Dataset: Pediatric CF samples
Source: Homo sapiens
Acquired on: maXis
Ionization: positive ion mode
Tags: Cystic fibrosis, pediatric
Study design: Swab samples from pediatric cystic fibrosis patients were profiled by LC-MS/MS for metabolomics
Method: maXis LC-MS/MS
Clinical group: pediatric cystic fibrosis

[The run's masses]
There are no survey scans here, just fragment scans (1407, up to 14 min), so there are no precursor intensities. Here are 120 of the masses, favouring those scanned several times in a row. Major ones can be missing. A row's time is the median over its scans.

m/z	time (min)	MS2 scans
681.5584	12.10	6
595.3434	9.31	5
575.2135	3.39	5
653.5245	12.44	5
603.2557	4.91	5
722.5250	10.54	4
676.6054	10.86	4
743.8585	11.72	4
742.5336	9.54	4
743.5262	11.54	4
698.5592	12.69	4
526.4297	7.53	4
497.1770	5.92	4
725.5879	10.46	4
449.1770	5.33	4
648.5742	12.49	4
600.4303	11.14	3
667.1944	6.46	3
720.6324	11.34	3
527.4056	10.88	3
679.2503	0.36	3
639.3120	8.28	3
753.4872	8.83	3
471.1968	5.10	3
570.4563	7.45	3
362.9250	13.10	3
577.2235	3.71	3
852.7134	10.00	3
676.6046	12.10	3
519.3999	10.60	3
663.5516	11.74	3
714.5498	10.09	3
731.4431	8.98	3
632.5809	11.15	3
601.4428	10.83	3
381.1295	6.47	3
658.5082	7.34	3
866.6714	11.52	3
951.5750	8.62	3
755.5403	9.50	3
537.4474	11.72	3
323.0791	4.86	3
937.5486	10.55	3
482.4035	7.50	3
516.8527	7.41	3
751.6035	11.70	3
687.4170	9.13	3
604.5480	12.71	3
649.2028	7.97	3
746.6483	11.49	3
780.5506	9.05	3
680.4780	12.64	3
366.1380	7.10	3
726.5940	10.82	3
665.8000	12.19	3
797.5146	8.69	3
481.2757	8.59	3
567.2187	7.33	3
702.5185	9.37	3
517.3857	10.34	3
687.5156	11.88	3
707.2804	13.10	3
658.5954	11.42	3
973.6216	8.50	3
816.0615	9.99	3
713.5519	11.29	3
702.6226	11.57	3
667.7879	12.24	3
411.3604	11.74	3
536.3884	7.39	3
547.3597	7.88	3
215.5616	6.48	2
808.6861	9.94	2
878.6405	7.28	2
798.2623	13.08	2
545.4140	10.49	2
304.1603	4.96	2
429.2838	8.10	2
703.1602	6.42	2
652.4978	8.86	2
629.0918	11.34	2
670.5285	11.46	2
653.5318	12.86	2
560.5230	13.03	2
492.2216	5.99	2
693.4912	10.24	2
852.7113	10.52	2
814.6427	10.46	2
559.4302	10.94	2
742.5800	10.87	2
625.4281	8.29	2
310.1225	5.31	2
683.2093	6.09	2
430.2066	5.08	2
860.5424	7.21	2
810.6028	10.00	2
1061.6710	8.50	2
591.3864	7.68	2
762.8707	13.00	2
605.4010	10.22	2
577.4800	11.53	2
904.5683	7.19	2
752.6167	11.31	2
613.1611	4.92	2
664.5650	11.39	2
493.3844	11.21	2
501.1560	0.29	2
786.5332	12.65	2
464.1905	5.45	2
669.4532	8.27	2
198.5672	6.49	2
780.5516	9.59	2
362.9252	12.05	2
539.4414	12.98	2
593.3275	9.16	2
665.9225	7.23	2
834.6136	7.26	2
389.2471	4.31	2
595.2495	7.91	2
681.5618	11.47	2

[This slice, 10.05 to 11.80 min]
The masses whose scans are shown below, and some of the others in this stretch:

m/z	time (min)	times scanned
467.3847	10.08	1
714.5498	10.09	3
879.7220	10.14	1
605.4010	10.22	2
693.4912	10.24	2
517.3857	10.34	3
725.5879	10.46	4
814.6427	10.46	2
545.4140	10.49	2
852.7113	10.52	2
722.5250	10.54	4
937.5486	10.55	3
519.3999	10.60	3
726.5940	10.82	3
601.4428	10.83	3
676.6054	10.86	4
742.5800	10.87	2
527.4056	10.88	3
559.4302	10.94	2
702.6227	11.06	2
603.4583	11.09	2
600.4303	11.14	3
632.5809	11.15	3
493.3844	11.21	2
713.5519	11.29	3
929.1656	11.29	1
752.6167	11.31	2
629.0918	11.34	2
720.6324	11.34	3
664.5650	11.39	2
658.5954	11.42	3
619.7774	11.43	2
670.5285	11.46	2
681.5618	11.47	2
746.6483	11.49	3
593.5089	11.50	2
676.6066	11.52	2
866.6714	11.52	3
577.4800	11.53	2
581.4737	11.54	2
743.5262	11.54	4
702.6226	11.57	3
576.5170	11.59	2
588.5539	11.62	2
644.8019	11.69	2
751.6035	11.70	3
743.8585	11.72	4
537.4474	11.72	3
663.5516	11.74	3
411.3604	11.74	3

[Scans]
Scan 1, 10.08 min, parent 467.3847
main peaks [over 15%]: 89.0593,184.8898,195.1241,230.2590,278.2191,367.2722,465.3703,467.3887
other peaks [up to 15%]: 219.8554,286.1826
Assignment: Best ion formula, uncertain: C30H52NaO2+. This scan alone may not settle the call.

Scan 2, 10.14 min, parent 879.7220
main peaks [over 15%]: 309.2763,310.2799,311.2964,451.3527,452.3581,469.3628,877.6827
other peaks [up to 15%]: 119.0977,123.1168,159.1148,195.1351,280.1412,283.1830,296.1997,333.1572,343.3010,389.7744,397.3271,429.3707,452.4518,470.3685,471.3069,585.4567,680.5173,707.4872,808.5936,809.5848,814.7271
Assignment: Best ion formula, uncertain: C58H96NaO4+. This scan alone may not settle the call.
Fragment ions: m/z 123.1168 C9H15+; m/z 195.1351 C10H20NaO2+; m/z 397.3271 C22H46NaO4+; m/z 451.3527 C29H48NaO2+; m/z 469.3628 C29H50NaO3+

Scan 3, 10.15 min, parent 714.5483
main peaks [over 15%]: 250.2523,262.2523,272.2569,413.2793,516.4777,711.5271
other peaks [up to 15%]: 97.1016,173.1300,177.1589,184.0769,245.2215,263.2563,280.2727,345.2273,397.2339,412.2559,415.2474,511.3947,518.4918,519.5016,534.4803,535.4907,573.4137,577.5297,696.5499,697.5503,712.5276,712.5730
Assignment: Likely the lipid HexCer 34:2;O3 (C40H75NO9, [M+H]+).
Fragment ions: m/z 97.1016 C7H13+; m/z 250.2523 C17H32N+; m/z 262.2523 C18H32N+; m/z 272.2569 C16H34NO2+; m/z 345.2273 C18H33O6+; m/z 516.4777 C34H62NO2+; m/z 518.4918 C34H64NO2+; m/z 534.4803 C38H62O+•

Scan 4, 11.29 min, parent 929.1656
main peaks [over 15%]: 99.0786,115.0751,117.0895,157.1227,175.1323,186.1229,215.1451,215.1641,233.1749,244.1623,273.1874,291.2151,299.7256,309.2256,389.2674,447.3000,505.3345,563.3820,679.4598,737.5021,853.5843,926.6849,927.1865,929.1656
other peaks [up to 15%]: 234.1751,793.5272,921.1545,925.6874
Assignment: Low-mass fragments fit 157.1227 C9H17O2+, 115.0751 C6H11O2+.

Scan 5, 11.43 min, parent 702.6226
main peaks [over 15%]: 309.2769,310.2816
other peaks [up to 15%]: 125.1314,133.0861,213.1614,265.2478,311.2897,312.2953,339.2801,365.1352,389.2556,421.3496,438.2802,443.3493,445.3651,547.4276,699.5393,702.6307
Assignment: Best ion formula, uncertain: C41H84NO7+.
Fragment ions: m/z 309.2769 C20H37O2+

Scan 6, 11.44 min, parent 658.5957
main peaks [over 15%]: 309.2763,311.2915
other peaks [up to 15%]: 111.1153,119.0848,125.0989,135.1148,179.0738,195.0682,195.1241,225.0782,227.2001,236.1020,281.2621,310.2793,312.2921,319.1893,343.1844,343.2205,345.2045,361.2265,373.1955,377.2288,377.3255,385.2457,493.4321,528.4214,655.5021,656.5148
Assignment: Best ion formula, uncertain: C39H80NO6+.
Fragment ions: m/z 309.2763 C20H37O2+
Chance of each structure for C39H76O6 [M+NH4]+: CCCCCCCCC=CCCCCCCCC(=O)OCCOCCOCCOCCOCCCCCCCCCCCCC (in silico) 0.15; none of these 0.85

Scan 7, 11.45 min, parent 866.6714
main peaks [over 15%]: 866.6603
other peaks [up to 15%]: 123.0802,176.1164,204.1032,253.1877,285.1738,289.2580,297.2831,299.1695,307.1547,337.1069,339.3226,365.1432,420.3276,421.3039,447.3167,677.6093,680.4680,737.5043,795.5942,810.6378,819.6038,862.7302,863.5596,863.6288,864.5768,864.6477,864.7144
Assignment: Best ion formula, uncertain: C48H93NNaO10+. Another ion of the same compound would help confirm this.

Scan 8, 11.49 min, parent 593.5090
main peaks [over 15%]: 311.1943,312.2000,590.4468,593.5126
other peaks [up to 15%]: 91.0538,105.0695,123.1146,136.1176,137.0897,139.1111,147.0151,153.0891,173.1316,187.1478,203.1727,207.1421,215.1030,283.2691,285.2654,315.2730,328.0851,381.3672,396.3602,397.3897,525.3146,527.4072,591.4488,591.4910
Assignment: Best ion formula, uncertain: C35H70NaO5+. Another ion of the same compound would help confirm this.

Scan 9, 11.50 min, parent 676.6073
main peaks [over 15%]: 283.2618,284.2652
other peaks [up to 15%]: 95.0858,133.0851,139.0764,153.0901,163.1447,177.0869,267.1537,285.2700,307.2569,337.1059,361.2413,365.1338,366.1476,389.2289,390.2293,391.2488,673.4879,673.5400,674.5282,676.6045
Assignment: Likely CCCCCCCCCCCCCCCC(=O)OCCOCCOCCOCCOCCOCCCCCCCCCCCCC or a close isomer (C39H78O7, [M+NH4]+).
Fragment ions: m/z 283.2618 C18H35O2+; m/z 676.6045 C39H82NO7+ (precursor)

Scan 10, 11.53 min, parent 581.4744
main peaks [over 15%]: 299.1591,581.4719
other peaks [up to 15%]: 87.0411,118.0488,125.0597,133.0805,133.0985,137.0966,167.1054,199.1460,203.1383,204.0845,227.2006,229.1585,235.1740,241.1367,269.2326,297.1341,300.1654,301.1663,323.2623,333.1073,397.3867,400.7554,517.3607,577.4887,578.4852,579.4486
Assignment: Best ion formula, uncertain: C33H66NaO6+. Another ion of the same compound would help confirm this.

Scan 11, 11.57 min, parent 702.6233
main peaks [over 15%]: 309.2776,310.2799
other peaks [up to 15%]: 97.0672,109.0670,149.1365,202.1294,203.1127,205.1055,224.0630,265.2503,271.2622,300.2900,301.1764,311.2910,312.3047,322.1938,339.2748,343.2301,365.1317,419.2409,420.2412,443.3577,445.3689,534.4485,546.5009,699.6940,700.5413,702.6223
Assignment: Best ion formula, uncertain: C41H84NO7+.
Fragment ions: m/z 309.2776 C20H37O2+; m/z 702.6223 C41H84NO7+ (precursor)

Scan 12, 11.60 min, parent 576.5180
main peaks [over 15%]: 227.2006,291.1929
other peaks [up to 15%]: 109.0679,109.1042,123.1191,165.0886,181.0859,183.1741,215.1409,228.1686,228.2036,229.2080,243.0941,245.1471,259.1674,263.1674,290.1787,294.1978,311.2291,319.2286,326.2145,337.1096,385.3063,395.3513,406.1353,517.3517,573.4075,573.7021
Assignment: C33H70NO6+; most likely C33H66O6 as [M+NH4]+. No structure assigned.
Fragment ions: m/z 227.2006 C14H27O2+
Chance of each structure for C33H66O6 [M+NH4]+: 2-[2-[2-(2-tridecoxyethoxy)ethoxy]ethoxy]ethyl dodecanoate, CCCCCCCCCCCCCOCCOCCOCCOCCOC(=O)CCCCCCCCCCC 0.51; none of these 0.49

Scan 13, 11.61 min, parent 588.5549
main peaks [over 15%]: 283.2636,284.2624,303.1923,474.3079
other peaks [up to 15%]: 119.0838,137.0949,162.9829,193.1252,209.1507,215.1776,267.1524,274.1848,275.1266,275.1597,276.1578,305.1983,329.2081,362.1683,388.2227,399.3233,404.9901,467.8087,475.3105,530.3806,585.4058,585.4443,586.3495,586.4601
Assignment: C35H74NO5+; most likely C35H70O5 as [M+NH4]+. No structure assigned. This scan alone may not settle the call.
Fragment ions: m/z 137.0949 C9H13O+; m/z 283.2636 C18H35O2+
Chance of each structure for C35H70O5 [M+NH4]+: 2-[2-(2-tridecoxyethoxy)ethoxy]ethyl hexadecanoate, CCCCCCCCCCCCCCCC(=O)OCCOCCOCCOCCCCCCCCCCCCC 0.42; none of these 0.58

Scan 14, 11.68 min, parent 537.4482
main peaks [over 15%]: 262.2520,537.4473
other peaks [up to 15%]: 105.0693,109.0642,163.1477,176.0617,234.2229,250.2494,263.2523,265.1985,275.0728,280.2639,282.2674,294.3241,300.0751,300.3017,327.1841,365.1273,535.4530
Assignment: Best ion formula, uncertain: C31H62NaO5+. Another ion of the same compound would help confirm this.

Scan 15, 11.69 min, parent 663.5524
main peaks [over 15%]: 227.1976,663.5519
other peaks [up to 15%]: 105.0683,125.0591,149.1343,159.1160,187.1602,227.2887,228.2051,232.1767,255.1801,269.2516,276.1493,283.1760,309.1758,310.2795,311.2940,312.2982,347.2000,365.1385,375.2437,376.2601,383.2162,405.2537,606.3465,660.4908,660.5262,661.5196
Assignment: Best ion formula, uncertain: C41H75O6+.

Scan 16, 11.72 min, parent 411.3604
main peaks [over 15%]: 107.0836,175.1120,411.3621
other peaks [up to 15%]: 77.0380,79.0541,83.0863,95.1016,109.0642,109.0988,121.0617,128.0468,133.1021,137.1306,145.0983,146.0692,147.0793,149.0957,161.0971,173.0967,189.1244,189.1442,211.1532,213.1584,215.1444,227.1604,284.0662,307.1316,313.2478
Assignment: Best ion formula, uncertain: C29H47O+. This scan alone may not settle the call.

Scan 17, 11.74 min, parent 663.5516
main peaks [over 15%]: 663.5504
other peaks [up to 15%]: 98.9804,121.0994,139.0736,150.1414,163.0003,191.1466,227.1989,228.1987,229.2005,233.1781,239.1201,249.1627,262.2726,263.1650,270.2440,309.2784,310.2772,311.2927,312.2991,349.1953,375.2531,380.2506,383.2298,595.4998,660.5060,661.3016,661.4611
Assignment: Best ion formula, uncertain: C41H75O6+. This scan alone may not settle the call.

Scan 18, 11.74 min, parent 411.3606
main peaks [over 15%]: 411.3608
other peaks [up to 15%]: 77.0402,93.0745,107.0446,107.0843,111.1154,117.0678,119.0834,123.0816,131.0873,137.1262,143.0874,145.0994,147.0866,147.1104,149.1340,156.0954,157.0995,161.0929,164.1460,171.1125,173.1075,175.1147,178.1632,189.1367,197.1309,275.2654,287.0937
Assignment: Ion formula C29H47O+; adduct and structure open. This scan alone may not settle the call.

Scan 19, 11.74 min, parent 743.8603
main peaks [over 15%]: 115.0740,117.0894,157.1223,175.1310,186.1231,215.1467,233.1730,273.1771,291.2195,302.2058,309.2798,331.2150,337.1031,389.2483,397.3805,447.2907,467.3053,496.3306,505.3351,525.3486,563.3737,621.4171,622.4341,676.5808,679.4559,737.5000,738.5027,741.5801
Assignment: Low-mass fragments fit 157.1223 C9H17O2+.

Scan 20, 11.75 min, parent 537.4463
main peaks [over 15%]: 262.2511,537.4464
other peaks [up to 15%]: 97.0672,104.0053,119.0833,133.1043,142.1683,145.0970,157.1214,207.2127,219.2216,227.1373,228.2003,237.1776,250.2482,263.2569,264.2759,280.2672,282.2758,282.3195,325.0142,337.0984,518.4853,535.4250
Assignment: Ion formula C31H62NaO5+; adduct and structure open. Another ion of the same compound would help confirm this.

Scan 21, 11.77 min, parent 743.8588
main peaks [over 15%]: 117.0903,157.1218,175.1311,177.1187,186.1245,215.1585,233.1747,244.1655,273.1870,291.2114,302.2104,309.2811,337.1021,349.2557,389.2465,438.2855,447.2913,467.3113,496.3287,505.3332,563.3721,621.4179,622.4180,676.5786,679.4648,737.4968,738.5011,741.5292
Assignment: Low-mass fragments fit 157.1218 C9H17O2+.

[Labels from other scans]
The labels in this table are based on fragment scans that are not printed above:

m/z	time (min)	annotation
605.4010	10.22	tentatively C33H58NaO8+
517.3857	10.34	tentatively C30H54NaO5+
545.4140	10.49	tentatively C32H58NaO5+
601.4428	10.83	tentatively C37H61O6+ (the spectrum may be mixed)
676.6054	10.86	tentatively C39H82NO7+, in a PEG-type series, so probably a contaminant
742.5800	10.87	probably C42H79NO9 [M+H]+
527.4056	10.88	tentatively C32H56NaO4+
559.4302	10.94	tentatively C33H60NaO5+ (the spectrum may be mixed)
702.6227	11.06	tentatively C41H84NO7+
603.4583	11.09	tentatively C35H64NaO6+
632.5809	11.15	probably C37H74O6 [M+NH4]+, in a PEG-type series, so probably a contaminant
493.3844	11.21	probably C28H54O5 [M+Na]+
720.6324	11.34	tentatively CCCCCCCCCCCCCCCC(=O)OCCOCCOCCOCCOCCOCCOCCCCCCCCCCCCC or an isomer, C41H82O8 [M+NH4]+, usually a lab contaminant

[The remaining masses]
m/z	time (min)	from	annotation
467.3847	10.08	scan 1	tentatively C30H52NaO2+
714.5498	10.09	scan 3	likely HexCer 34:2;O3, C40H75NO9 [M+H]+
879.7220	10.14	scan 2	tentatively C58H96NaO4+
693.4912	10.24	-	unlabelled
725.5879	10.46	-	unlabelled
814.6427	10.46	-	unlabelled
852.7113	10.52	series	probably an ethoxylated polymer, in a series 44.026 Da apart in neutral mass
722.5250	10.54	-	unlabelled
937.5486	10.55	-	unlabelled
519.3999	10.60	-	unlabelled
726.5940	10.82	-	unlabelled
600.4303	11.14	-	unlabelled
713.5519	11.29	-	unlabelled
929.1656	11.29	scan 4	unlabelled
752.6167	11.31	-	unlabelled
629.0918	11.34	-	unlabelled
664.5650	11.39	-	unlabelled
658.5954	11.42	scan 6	tentatively C39H80NO6+
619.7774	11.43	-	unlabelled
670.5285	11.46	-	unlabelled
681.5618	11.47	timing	probably [M+Na]+ of the molecule that gives 676.6066 (C39H78O7), usually a lab contaminant
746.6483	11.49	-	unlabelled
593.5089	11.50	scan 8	tentatively C35H70NaO5+
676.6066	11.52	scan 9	likely CCCCCCCCCCCCCCCC(=O)OCCOCCOCCOCCOCCOCCCCCCCCCCCCC or an isomer, C39H78O7 [M+NH4]+, usually a lab contaminant
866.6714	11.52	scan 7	tentatively C48H93NNaO10+
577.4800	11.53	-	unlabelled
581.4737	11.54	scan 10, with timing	probably [M+Na]+ of the molecule that gives 576.5170 (C33H66O6)
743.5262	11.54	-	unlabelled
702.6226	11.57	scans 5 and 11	tentatively C41H84NO7+
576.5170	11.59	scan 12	probably C33H66O6 [M+NH4]+
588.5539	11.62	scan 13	probably C35H70O5 [M+NH4]+, in a PEG-type series, so probably a contaminant
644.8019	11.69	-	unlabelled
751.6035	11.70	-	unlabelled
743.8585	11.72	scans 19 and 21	unlabelled
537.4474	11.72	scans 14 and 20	tentatively C31H62NaO5+
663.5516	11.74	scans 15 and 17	tentatively C41H75O6+
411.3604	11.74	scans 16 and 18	tentatively C29H47O+

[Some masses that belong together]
- At 11.52 min, 2 masses probably come from one molecule, likely CCCCCCCCCCCCCCCC(=O)OCCOCCOCCOCCOCCOCCCCCCCCCCCCC or an isomer (C39H78O7), usually a lab contaminant: 676.6066 [M+NH4]+ and 681.5618 [M+Na]+.
- At 11.59 min, 2 masses probably come from one molecule, C33H66O6: 576.5170 [M+NH4]+ and 581.4737 [M+Na]+.